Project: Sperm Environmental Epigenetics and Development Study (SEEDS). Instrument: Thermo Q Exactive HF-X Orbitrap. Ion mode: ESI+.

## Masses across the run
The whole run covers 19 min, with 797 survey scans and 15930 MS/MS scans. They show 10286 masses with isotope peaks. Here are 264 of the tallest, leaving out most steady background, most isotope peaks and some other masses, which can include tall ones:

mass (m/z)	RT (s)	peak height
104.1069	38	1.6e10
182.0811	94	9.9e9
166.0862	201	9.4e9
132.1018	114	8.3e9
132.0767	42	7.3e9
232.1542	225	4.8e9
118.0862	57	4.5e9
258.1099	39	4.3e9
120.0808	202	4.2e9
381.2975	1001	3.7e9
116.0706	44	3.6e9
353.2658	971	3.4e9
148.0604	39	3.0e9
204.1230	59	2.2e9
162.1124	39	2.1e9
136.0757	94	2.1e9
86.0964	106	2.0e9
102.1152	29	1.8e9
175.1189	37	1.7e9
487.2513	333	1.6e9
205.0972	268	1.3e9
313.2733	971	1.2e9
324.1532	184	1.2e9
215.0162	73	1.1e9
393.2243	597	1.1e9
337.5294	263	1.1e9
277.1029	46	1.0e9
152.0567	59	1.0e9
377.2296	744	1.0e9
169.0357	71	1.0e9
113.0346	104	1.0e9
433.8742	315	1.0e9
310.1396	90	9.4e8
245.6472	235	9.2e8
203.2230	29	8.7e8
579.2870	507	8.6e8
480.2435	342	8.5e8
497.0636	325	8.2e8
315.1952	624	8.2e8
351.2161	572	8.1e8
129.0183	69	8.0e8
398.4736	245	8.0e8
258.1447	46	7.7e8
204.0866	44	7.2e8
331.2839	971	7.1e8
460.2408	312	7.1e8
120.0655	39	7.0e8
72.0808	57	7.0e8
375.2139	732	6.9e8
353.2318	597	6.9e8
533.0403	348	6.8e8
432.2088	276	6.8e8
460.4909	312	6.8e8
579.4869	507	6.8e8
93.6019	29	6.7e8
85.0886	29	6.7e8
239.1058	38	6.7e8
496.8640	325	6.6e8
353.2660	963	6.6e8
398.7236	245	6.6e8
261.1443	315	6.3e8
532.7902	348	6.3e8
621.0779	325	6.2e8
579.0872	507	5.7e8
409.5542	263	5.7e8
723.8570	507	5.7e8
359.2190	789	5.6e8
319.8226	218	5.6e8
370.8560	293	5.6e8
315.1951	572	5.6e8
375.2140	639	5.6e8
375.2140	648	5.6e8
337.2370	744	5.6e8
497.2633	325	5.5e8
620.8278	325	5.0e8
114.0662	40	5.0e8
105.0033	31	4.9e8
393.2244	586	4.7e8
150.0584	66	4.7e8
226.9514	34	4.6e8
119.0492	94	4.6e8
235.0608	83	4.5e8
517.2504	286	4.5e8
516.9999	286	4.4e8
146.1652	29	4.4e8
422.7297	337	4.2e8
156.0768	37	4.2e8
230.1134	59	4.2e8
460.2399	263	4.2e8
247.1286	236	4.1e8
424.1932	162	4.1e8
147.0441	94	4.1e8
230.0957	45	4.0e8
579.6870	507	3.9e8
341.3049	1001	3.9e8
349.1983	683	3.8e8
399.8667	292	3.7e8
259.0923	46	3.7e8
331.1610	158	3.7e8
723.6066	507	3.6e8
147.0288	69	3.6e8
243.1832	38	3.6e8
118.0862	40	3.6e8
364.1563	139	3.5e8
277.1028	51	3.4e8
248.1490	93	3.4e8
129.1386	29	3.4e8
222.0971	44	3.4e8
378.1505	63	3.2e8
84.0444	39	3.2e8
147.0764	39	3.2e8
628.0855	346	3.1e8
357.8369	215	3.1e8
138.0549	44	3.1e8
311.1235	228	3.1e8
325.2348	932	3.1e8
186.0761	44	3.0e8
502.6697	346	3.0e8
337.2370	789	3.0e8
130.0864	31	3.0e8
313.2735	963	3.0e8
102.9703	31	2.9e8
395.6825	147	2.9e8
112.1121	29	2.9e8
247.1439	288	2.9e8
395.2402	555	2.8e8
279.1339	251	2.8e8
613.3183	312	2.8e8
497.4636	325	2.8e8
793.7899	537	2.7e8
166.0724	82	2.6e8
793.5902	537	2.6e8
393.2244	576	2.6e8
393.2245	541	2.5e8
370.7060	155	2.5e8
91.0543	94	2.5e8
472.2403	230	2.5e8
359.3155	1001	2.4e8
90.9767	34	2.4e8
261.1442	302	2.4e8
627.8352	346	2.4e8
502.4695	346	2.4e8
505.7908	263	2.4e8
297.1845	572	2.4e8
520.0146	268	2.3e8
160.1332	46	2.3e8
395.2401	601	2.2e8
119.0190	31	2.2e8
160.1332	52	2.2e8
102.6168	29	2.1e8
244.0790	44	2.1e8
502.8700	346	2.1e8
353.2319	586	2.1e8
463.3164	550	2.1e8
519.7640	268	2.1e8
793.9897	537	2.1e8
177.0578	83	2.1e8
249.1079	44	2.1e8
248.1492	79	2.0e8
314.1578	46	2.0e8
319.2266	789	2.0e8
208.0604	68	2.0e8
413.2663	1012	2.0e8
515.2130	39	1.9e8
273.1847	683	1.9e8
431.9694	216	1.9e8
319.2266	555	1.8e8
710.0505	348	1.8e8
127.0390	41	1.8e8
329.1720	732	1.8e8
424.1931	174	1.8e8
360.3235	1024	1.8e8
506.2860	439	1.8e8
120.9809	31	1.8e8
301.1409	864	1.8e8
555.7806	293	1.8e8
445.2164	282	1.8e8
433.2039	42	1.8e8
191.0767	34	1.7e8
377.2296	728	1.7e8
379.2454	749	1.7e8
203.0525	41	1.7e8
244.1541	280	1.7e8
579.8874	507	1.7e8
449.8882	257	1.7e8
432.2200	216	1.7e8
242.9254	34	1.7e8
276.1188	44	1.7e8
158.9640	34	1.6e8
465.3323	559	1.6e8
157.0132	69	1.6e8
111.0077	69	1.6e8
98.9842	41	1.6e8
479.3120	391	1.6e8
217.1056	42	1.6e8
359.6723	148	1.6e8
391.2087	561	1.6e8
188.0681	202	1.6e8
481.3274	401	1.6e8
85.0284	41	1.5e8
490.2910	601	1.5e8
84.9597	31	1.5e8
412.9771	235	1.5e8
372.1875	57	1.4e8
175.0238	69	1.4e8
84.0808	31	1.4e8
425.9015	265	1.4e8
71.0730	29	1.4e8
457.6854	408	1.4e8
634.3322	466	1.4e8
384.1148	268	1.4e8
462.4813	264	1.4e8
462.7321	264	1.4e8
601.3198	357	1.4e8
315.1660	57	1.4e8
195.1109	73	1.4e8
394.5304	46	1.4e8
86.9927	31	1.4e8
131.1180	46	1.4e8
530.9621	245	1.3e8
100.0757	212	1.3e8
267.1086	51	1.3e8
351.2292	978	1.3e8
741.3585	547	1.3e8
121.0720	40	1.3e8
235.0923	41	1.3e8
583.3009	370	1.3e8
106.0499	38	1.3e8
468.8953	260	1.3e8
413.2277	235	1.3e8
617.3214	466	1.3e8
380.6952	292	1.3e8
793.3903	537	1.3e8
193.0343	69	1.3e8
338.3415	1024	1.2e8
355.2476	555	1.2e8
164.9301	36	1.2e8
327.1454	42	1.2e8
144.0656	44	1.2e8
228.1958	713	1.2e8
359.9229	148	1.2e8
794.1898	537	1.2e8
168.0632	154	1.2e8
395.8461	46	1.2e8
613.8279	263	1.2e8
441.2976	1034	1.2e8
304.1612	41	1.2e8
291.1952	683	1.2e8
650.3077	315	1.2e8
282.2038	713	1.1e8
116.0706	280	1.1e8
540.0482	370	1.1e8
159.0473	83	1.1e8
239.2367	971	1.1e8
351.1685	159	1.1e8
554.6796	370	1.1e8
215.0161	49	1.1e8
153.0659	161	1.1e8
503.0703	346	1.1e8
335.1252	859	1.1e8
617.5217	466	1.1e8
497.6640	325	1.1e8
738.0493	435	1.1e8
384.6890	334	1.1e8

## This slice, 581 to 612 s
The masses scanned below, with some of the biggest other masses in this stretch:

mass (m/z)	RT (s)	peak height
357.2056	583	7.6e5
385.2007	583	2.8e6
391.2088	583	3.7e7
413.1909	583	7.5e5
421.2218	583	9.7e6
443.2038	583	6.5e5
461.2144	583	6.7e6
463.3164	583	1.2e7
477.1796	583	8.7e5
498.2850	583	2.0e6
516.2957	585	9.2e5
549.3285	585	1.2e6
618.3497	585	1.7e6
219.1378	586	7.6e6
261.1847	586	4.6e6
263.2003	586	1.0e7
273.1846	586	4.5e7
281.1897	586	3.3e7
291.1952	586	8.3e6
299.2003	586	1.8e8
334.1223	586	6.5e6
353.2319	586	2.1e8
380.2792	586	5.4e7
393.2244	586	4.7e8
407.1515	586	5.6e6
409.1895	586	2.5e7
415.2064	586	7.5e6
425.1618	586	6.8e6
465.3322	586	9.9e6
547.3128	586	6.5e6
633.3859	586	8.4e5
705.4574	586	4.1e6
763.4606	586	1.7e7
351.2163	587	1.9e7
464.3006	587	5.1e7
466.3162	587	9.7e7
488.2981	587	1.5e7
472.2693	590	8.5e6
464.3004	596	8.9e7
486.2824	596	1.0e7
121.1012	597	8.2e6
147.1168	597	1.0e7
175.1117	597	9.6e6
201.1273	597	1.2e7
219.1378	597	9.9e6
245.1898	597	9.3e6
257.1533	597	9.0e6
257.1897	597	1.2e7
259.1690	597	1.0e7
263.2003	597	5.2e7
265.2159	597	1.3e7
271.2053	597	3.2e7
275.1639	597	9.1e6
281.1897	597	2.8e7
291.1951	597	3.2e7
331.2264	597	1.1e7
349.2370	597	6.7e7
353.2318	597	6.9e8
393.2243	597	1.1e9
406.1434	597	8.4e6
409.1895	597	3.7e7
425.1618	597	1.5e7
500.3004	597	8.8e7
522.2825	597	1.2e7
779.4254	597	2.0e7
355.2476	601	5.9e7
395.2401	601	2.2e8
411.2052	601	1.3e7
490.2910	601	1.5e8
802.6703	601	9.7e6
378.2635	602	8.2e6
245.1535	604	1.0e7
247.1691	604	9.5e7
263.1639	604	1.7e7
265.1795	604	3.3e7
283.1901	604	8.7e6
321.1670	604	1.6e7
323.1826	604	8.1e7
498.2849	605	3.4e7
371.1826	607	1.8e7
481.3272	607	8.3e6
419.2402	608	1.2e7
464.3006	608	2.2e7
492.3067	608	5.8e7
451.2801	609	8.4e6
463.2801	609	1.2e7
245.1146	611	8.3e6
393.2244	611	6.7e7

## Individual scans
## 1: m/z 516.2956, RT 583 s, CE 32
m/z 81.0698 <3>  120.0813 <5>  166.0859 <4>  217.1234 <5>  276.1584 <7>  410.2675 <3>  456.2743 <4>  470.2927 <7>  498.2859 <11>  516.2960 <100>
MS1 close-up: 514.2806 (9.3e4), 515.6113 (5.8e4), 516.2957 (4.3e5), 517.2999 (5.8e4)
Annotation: C29H42NO7+; most likely C29H41NO7 as [M+H]+. No structure assigned. Estimated probability 0.78.
Fragment ions:
81.0698 C6H9+
120.0813 C8H10N+
166.0859 C9H12NO2+
217.1234 C14H17O2+
410.2675 C23H38O6+•
456.2743 C27H38NO5+ (loss of C2H4O2)
498.2859 C29H40NO6+ (loss of H2O)
516.2960 C29H42NO7+ precursor

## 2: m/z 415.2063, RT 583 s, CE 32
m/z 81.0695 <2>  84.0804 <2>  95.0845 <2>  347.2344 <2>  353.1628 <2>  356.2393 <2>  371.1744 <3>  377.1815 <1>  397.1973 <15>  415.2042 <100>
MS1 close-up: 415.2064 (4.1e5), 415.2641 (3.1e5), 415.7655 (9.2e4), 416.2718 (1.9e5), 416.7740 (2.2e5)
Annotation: Fragments with one fitting formula: 84.0804 C5H10N+, 81.0695 C6H9+. No confident formula. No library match.

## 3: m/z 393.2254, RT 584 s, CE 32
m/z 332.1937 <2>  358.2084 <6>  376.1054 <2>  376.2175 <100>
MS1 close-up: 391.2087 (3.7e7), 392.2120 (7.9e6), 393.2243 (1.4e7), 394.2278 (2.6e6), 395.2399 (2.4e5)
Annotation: The ion is C20H34NaO6+. This scan alone may not settle the call. Some main peaks are unassigned, so the spectrum may be mixed.

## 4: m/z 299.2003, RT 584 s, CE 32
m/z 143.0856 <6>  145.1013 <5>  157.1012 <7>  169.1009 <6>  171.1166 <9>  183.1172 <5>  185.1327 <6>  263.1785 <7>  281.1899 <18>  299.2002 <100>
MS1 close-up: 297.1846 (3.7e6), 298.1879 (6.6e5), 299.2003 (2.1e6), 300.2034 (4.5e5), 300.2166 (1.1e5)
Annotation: The ion is C20H27O2+. Estimated probability 1.00.
Fragment ions:
143.0856 C11H11+
145.1013 C11H13+
157.1012 C12H13+
169.1009 C13H13+
171.1166 C13H15+
183.1172 C14H15+
185.1327 C14H17+
281.1899 C20H25O+ (loss of H2O)
299.2002 C20H27O2+ precursor

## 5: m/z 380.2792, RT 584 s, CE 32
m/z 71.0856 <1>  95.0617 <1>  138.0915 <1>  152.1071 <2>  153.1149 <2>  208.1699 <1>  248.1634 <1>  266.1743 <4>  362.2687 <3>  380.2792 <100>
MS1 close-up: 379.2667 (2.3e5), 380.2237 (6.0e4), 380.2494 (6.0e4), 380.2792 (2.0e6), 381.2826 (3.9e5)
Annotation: The ion is C22H38NO4+. Estimated probability 0.99.
Fragment ions:
71.0856 C5H11+
138.0915 C8H12NO+
152.1071 C9H14NO+
208.1699 C13H22NO+
266.1743 C15H24NO3+
362.2687 C22H36NO3+ (loss of H2O)
380.2792 C22H38NO4+ precursor

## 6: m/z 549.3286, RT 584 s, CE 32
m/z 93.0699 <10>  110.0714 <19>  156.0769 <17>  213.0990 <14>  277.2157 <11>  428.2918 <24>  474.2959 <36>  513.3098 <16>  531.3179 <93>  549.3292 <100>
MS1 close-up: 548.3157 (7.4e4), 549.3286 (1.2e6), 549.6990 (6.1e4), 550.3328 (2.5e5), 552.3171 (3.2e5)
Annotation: C28H45N4O7+; most likely C28H44N4O7 as [M+H]+. No structure assigned. Estimated probability 0.76.
Fragment ions:
93.0699 C7H9+
110.0714 C5H8N3+
156.0769 C6H10N3O2+
213.0990 C8H13N4O3+
277.2157 C18H29O2+
428.2918 C25H38N3O3+
474.2959 C26H40N3O5+ (loss of C2H5NO2)
531.3179 C28H43N4O6+ (loss of H2O)
549.3292 C28H45N4O7+ precursor

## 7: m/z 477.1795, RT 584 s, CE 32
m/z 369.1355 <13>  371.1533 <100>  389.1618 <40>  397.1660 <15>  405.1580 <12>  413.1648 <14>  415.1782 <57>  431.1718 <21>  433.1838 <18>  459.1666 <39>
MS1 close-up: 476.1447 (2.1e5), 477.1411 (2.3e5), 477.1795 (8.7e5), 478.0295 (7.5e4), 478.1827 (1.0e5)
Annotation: Losses from the precursor: CH2O2 + H2O to 413.1648. No confident formula. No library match.

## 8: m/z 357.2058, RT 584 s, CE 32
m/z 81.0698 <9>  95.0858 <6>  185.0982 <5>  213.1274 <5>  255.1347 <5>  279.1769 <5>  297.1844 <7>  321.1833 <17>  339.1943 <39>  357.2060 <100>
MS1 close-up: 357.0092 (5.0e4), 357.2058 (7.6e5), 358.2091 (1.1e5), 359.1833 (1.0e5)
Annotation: Best ion formula, uncertain: C22H29O4+.

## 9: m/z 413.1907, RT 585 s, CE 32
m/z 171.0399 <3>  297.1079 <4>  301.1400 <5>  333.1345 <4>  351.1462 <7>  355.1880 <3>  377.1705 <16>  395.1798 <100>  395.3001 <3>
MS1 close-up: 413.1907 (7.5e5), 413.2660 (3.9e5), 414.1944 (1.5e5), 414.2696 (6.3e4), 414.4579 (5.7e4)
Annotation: Losses from the precursor: H2O to 395.1798, 2 H2O to 377.1705. No confident formula. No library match.

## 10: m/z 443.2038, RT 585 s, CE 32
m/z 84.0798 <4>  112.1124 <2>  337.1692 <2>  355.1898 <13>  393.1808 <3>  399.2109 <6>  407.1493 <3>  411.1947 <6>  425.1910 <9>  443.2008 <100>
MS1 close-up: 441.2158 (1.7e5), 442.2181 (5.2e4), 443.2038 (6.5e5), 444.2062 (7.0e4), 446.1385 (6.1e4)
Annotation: Fragments with one fitting formula: 112.1124 C7H14N+. No confident formula. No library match.

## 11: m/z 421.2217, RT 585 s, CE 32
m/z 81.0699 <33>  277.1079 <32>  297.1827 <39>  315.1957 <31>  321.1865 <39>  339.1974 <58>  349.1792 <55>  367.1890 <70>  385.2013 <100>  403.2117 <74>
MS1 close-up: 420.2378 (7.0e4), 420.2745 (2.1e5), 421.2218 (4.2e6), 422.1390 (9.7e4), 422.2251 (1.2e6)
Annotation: Best ion formula, uncertain: C23H33O7+. Estimated probability 0.81.
Chance of each structure for C23H32O7 [M+H]+:
Strophadogenin, CC12CCC3C(CCC4(O)CC(O)CCC34C=O)C1(O)CC(O)C2C1=CC(=O)OC1 0.04
CC12CCC3C(CCC4(O)CC(O)CCC34C(=O)O)C1(O)CCC2C1=CC(=O)OC1 0.03
CC12C(O)CC3C(CCC4(O)CC(O)CCC34C=O)C1(O)CCC2C1=CC(=O)OC1 0.03
none of these 0.90
Fragment ions:
81.0699 C6H9+
277.1079 C15H17O5+
315.1957 C20H27O3+
349.1792 C23H25O3+
385.2013 C23H29O5+ (loss of 2 H2O)
403.2117 C23H31O6+ (loss of H2O)

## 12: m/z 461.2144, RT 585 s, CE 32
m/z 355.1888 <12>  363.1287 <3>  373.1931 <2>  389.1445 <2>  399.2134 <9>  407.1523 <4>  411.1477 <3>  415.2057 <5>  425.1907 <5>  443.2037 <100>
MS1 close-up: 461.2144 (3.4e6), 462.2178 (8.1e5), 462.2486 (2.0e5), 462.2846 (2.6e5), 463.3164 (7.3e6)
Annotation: Best ion formula, uncertain: C23H34NaO8+. This scan alone may not settle the call. Estimated probability 0.80.
Fragment ions:
355.1888 C20H28NaO4+
399.2134 C22H32NaO5+ (loss of CH2O3)
443.2037 C23H32NaO7+ (loss of H2O)

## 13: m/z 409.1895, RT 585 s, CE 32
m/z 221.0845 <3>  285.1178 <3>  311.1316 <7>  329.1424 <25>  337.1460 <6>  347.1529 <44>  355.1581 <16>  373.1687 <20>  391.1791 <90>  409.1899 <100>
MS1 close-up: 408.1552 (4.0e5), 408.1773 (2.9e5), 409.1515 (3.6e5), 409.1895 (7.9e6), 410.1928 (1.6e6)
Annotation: Likely metal adduct ion. Estimated probability 0.63.

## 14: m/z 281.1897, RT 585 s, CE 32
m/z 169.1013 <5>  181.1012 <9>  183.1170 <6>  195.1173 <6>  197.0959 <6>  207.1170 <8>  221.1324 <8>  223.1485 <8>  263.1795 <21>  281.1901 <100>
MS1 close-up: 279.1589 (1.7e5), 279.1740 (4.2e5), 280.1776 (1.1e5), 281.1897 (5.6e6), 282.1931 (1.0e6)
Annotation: The ion is C20H25O+. Estimated probability 0.99.
Fragment ions:
169.1013 C13H13+
181.1012 C14H13+
183.1170 C14H15+ (loss of C6H10O)
195.1173 C15H15+ (loss of C5H10O)
197.0959 C14H13O+ (loss of C6H12)
207.1170 C16H15+ (loss of C4H10O)
221.1324 C17H17+ (loss of C3H8O)
223.1485 C17H19+ (loss of C3H6O)
263.1795 C20H23+ (loss of H2O)
281.1901 C20H25O+ precursor

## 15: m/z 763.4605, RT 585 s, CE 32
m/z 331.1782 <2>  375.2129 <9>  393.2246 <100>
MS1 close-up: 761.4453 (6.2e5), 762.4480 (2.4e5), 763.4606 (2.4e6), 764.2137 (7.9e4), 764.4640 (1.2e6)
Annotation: Comes out with scan 3, and the two masses fit one molecule, C20H34O6, as [M+Na]+ there and [2M+Na]+ here. So this ion is probably C40H68NaO12+.
Fragment ions:
393.2246 C20H34NaO6+

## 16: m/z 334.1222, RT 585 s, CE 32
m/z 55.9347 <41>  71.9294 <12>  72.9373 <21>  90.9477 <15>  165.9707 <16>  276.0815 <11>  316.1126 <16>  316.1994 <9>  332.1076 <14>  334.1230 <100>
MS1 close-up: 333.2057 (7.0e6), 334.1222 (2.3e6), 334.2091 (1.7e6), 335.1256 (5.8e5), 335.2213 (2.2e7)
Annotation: Likely iron adduct ion: FeC17H26O3+. Estimated probability 0.89.

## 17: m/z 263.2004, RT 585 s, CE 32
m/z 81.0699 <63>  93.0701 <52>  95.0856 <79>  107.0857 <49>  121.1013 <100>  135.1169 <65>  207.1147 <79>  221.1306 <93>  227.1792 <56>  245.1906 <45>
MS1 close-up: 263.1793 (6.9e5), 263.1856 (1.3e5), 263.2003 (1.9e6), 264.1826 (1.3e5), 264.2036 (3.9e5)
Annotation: Tentatively the lipid FA 17:3;O (C17H28O3, [M+H-H2O]+). Estimated probability 0.53.
Fragment ions:
81.0699 C6H9+
93.0701 C7H9+
95.0856 C7H11+
107.0857 C8H11+
121.1013 C9H13+
135.1169 C10H15+
227.1792 C17H23+ (loss of 2 H2O)
245.1906 C17H25O+ (loss of H2O)

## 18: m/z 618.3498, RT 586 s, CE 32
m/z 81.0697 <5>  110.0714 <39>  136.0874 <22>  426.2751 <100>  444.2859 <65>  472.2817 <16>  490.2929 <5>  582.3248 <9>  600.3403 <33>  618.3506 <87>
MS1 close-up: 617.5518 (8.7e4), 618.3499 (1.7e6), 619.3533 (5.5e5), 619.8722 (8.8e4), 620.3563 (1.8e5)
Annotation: Best ion formula, uncertain: C31H48N5O8+. This spectrum alone may not be enough to confirm it. Estimated probability 0.53.
Fragment ions:
81.0697 C6H9+
110.0714 C5H8N3+
136.0874 C7H10N3+
426.2751 C25H36N3O3+
444.2859 C25H38N3O4+
472.2817 C26H38N3O5+
600.3403 C31H46N5O7+ (loss of H2O)
618.3506 C31H48N5O8+ precursor

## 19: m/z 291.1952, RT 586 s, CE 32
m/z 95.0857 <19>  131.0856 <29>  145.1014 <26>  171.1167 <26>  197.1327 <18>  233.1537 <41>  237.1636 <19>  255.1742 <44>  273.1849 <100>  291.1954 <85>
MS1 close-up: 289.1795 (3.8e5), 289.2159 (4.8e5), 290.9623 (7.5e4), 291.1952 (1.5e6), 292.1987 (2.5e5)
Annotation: The ion is C18H27O3+. Estimated probability 1.00.
Chance of each structure for C18H26O3 [M+H]+:
Ecklonialactone A, CCC1OC(=O)CCCCC=CCC=CC2C1CC1OC12 0.20
cymatherelactone, CCC1OC(=O)CCCCC=CC2C(CC3OC32)C2CC12 0.04
none of these 0.76
Fragment ions:
95.0857 C7H11+
131.0856 C10H11+
145.1014 C11H13+
171.1167 C13H15+
197.1327 C15H17+
233.1537 C15H21O2+ (loss of C3H6O)
237.1636 C18H21+ (loss of 3 H2O)
255.1742 C18H23O+ (loss of 2 H2O)
273.1849 C18H25O2+ (loss of H2O)
291.1954 C18H27O3+ precursor

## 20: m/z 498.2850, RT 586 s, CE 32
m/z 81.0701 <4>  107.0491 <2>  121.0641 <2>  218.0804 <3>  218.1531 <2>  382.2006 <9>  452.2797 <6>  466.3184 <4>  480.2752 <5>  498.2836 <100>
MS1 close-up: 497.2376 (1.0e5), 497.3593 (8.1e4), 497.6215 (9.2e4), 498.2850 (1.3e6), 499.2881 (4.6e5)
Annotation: Comes out with scan 1, and together they fit one molecule, C29H41NO7, as [M+H]+ there and [M+H-H2O]+ here. The ion is then C29H40NO6+.
Fragment ions:
81.0701 C6H9+
107.0491 C7H7O+
121.0641 C8H9O+
218.0804 C12H12NO3+
218.1531 C14H20NO+
382.2006 C23H28NO4+
452.2797 C28H38NO4+ (loss of CH2O2)
480.2752 C29H38NO5+ (loss of H2O)
498.2836 C29H40NO6+ precursor

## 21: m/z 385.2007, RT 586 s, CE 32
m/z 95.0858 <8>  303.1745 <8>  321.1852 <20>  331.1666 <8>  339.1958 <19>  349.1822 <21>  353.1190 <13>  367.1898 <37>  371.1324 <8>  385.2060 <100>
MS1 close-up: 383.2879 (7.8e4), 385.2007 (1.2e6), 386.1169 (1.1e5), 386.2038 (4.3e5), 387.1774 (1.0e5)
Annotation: Appears at about the same time as scan 11, and together they fit one molecule, C23H32O7, as [M+H]+ there and [M+H-2H2O]+ here. Going by this scan only: Losses from the precursor: H2O to 367.1898, CH2O2 to 339.1958, CH2O2 + H2O to 321.1852. Fragments with one fitting formula: 95.0858 C7H11+. No confident formula. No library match.

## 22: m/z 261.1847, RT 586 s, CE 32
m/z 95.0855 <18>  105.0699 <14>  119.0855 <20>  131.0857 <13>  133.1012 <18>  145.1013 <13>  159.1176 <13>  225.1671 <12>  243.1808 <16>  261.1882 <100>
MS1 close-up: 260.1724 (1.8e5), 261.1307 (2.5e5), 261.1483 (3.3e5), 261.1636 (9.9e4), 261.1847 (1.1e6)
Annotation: Fragments with one fitting formula: 145.1013 C11H13+, 133.1012 C10H13+, 131.0857 C10H11+, 119.0855 C9H11+, 105.0699 C8H9+, 95.0855 C7H11+. Candidate ion formulas, none certain: C17H25O2+, score 0.42. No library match.

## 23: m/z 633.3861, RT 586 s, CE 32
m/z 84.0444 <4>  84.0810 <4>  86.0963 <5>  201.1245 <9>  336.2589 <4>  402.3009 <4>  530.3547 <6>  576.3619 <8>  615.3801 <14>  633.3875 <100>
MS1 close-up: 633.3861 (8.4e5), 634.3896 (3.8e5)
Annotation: Fragments with one fitting formula: 86.0963 C5H12N+, 84.0810 C5H10N+, 84.0444 C4H6NO+. No confident formula. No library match.

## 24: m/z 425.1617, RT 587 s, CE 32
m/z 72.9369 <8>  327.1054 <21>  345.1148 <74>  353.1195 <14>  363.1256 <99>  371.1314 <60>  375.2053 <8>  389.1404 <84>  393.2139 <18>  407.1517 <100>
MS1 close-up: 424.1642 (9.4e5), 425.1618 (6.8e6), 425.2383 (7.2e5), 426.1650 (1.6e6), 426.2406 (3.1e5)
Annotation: Losses from the precursor: H2O to 407.1517, 2 H2O to 389.1404, 3 H2O to 371.1314. No confident formula. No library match.

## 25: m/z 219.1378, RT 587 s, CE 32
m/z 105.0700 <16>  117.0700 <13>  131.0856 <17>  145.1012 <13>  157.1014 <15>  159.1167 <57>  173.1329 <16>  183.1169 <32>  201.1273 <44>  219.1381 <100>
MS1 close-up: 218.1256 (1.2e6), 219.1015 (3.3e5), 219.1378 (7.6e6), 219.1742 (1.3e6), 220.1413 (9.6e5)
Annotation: The ion is C14H19O2+. Estimated probability 1.00.
Fragment ions:
105.0700 C8H9+
117.0700 C9H9+
131.0856 C10H11+ (loss of C4H8O2)
145.1012 C11H13+ (loss of C3H6O2)
157.1014 C12H13+ (loss of C2H6O2)
159.1167 C12H15+ (loss of C2H4O2)
173.1329 C13H17+ (loss of CH2O2)
183.1169 C14H15+ (loss of 2 H2O)
201.1273 C14H17O+ (loss of H2O)
219.1381 C14H19O2+ precursor

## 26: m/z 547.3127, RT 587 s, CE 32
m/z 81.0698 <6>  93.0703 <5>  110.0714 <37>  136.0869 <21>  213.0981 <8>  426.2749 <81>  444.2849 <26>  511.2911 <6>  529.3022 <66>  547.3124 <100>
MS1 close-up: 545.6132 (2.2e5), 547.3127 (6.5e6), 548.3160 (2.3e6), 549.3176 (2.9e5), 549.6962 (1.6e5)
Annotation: C28H43N4O7+; most likely C28H42N4O7 as [M+H]+. No structure assigned. Estimated probability 0.83.
Fragment ions:
81.0698 C6H9+
93.0703 C7H9+
110.0714 C5H8N3+
136.0869 C7H10N3+
213.0981 C8H13N4O3+
426.2749 C25H36N3O3+
444.2849 C25H38N3O4+
511.2911 C28H39N4O5+ (loss of 2 H2O)
529.3022 C28H41N4O6+ (loss of H2O)
547.3124 C28H43N4O7+ precursor

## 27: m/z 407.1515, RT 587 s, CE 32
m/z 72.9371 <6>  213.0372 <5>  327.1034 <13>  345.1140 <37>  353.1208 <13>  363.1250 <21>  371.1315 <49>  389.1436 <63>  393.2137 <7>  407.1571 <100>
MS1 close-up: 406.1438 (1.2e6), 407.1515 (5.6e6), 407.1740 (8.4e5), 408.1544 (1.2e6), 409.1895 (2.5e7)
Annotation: Losses from the precursor: 2 H2O to 371.1315, 3 H2O to 353.1208. No confident formula. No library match.

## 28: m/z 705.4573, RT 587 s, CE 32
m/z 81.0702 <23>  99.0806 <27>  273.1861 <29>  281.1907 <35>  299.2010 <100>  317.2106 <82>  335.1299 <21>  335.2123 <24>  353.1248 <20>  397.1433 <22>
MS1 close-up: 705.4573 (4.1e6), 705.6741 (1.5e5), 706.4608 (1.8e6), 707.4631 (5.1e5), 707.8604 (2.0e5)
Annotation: Best ion formula, uncertain: C40H65O10+. Estimated probability 0.78.
Fragment ions:
81.0702 C6H9+
99.0806 C6H11O+
273.1861 C18H25O2+
281.1907 C20H25O+
299.2010 C20H27O2+
317.2106 C20H29O3+

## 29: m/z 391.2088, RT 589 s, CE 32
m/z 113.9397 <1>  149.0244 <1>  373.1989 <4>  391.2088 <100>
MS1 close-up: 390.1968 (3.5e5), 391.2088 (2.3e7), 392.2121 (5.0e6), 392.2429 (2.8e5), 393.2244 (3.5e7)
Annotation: The ion is C20H32NaO6+. Estimated probability 0.92.
Fragment ions:
149.0244 C8H5O3+
373.1989 C20H30NaO5+ (loss of H2O)
391.2088 C20H32NaO6+ precursor

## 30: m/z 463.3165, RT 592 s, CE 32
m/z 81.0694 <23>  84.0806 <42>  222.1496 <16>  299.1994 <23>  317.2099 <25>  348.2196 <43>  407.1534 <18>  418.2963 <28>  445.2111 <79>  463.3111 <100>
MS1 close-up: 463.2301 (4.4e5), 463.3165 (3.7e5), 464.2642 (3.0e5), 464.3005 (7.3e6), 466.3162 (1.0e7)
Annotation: Losses from the precursor: CH3NO to 418.2963. Fragments with one fitting formula: 84.0806 C5H10N+, 81.0694 C6H9+. No confident formula. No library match. The spectrum may be mixed.

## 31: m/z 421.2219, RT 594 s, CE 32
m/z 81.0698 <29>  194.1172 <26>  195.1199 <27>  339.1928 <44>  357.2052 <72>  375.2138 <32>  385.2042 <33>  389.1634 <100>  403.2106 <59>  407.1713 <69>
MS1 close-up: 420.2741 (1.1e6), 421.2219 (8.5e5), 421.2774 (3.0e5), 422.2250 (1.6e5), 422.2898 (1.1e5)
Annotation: Losses from the precursor: H2O to 403.2106, CH2O2 + H2O to 357.2052. Fragments with one fitting formula: 81.0698 C6H9+. No confident formula. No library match.

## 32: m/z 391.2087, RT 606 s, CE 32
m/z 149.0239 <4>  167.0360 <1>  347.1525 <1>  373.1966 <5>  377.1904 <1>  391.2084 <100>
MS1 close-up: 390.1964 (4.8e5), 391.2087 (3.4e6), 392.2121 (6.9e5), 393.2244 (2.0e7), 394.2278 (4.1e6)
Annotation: The ion is C20H32NaO6+. This scan alone may not settle the call.

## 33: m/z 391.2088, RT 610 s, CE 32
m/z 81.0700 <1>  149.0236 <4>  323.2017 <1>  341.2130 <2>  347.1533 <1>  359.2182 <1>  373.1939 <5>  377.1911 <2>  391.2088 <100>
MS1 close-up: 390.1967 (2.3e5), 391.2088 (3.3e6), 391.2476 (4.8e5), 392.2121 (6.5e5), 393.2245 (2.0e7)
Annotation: Best ion formula, uncertain: C20H32NaO6+. This scan alone may not settle the call.

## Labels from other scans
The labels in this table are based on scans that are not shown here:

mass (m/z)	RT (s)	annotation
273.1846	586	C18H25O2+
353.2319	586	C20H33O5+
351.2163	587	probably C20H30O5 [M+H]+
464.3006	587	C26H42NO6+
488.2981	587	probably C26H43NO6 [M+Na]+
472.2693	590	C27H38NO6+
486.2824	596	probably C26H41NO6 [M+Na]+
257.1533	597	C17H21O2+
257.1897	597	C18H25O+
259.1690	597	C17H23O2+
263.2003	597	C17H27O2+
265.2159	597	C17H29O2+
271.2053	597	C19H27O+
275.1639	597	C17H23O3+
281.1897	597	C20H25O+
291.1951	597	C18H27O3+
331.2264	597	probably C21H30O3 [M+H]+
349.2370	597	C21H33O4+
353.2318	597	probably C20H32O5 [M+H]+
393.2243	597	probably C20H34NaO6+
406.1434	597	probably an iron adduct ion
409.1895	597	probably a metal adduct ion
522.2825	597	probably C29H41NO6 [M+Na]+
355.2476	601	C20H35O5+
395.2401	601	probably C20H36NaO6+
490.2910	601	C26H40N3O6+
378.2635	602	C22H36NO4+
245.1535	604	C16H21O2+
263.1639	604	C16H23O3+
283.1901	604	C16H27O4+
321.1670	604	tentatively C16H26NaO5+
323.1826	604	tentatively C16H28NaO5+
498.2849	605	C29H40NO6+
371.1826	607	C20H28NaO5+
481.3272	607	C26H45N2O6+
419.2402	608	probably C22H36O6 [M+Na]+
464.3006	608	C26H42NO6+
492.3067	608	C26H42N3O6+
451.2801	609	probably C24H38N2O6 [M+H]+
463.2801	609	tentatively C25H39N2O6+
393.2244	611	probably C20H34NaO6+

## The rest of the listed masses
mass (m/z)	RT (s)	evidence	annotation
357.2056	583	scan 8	tentatively C22H29O4+
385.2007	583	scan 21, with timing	probably [M+H-2H2O]+ of the molecule that gives 421.2218 (tentatively C23H32O7)
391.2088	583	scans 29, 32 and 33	C20H32NaO6+
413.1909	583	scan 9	no label
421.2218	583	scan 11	tentatively C23H33O7+, which with 443.2038 and 385.2007 fits [M+H]+ of C23H32O7
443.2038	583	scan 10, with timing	probably [M+Na]+ of the molecule that gives 421.2218 (tentatively C23H32O7)
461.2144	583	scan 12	tentatively C23H34NaO8+
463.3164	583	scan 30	no label
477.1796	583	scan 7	no label
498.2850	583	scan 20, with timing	probably [M+H-H2O]+ of the molecule that gives 516.2957 (C29H41NO7)
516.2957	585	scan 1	probably C29H41NO7 [M+H]+
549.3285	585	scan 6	probably C28H44N4O7 [M+H]+
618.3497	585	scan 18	tentatively C31H48N5O8+
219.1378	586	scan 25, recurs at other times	C14H19O2+ (perhaps background, or a peak's tail)
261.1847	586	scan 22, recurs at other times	no label (perhaps background, or a peak's tail)
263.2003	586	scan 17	tentatively FA 17:3;O, C17H28O3 [M+H-H2O]+
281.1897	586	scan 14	C20H25O+
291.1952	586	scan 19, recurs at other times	C18H27O3+ (perhaps background, or a peak's tail)
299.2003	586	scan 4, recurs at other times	C20H27O2+ (perhaps background, or a peak's tail)
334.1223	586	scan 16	probably an iron adduct ion
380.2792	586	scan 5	C22H38NO4+
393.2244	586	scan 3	probably C20H34NaO6+ (the spectrum may be mixed), which with 415.2064 and 763.4606 fits [M+Na]+ of C20H34O6
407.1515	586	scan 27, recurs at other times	no label (perhaps background, or a peak's tail)
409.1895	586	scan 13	probably a metal adduct ion
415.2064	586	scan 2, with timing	probably [M+2Na-H]+ of the molecule that gives 393.2244 (C20H34O6)
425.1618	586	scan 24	no label
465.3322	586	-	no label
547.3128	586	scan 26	probably C28H42N4O7 [M+H]+
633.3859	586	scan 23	no label
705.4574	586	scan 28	tentatively C40H65O10+
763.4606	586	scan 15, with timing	probably [2M+Na]+ of the molecule that gives 393.2244 (C20H34O6)
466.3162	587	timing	probably [M+H]+ of the molecule that gives 488.2981 (C26H43NO6)
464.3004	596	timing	probably [M+H]+ of the molecule that gives 486.2824 (C26H41NO6)
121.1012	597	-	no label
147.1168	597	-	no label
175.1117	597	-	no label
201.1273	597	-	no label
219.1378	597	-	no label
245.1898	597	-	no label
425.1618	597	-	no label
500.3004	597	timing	probably [M+H]+ of the molecule that gives 522.2825 (C29H41NO6)
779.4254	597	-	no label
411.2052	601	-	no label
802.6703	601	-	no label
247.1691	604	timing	probably [M+H-2H2O]+ of the molecule that gives 283.1901 (C16H26O4)
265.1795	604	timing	probably [M+H-H2O]+ of the molecule that gives 283.1901 (C16H26O4)
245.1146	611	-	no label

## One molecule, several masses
- At 583 s, 3 masses probably come from one molecule, C23H32O7: 421.2218 [M+H]+, 443.2038 [M+Na]+ and 385.2007 [M+H-2H2O]+.
- At 585 s, 2 masses probably come from one molecule, C29H41NO7: 516.2957 [M+H]+ and 498.2850 [M+H-H2O]+.
- At 586 s, 3 masses probably come from one molecule, C20H34O6: 393.2244 [M+Na]+, 415.2064 [M+2Na-H]+ and 763.4606 [2M+Na]+.
- At 587 s, 2 masses probably come from one molecule, C26H43NO6: 488.2981 [M+Na]+ and 466.3162 [M+H]+.
- At 596 s, 2 masses probably come from one molecule, C26H41NO6: 486.2824 [M+Na]+ and 464.3004 [M+H]+.
- At 597 s, 2 masses probably come from one molecule, C29H41NO6: 522.2825 [M+Na]+ and 500.3004 [M+H]+.
- At 604 s, 3 masses probably come from one molecule, C16H26O4: 283.1901 [M+H]+, 265.1795 [M+H-H2O]+ and 247.1691 [M+H-2H2O]+.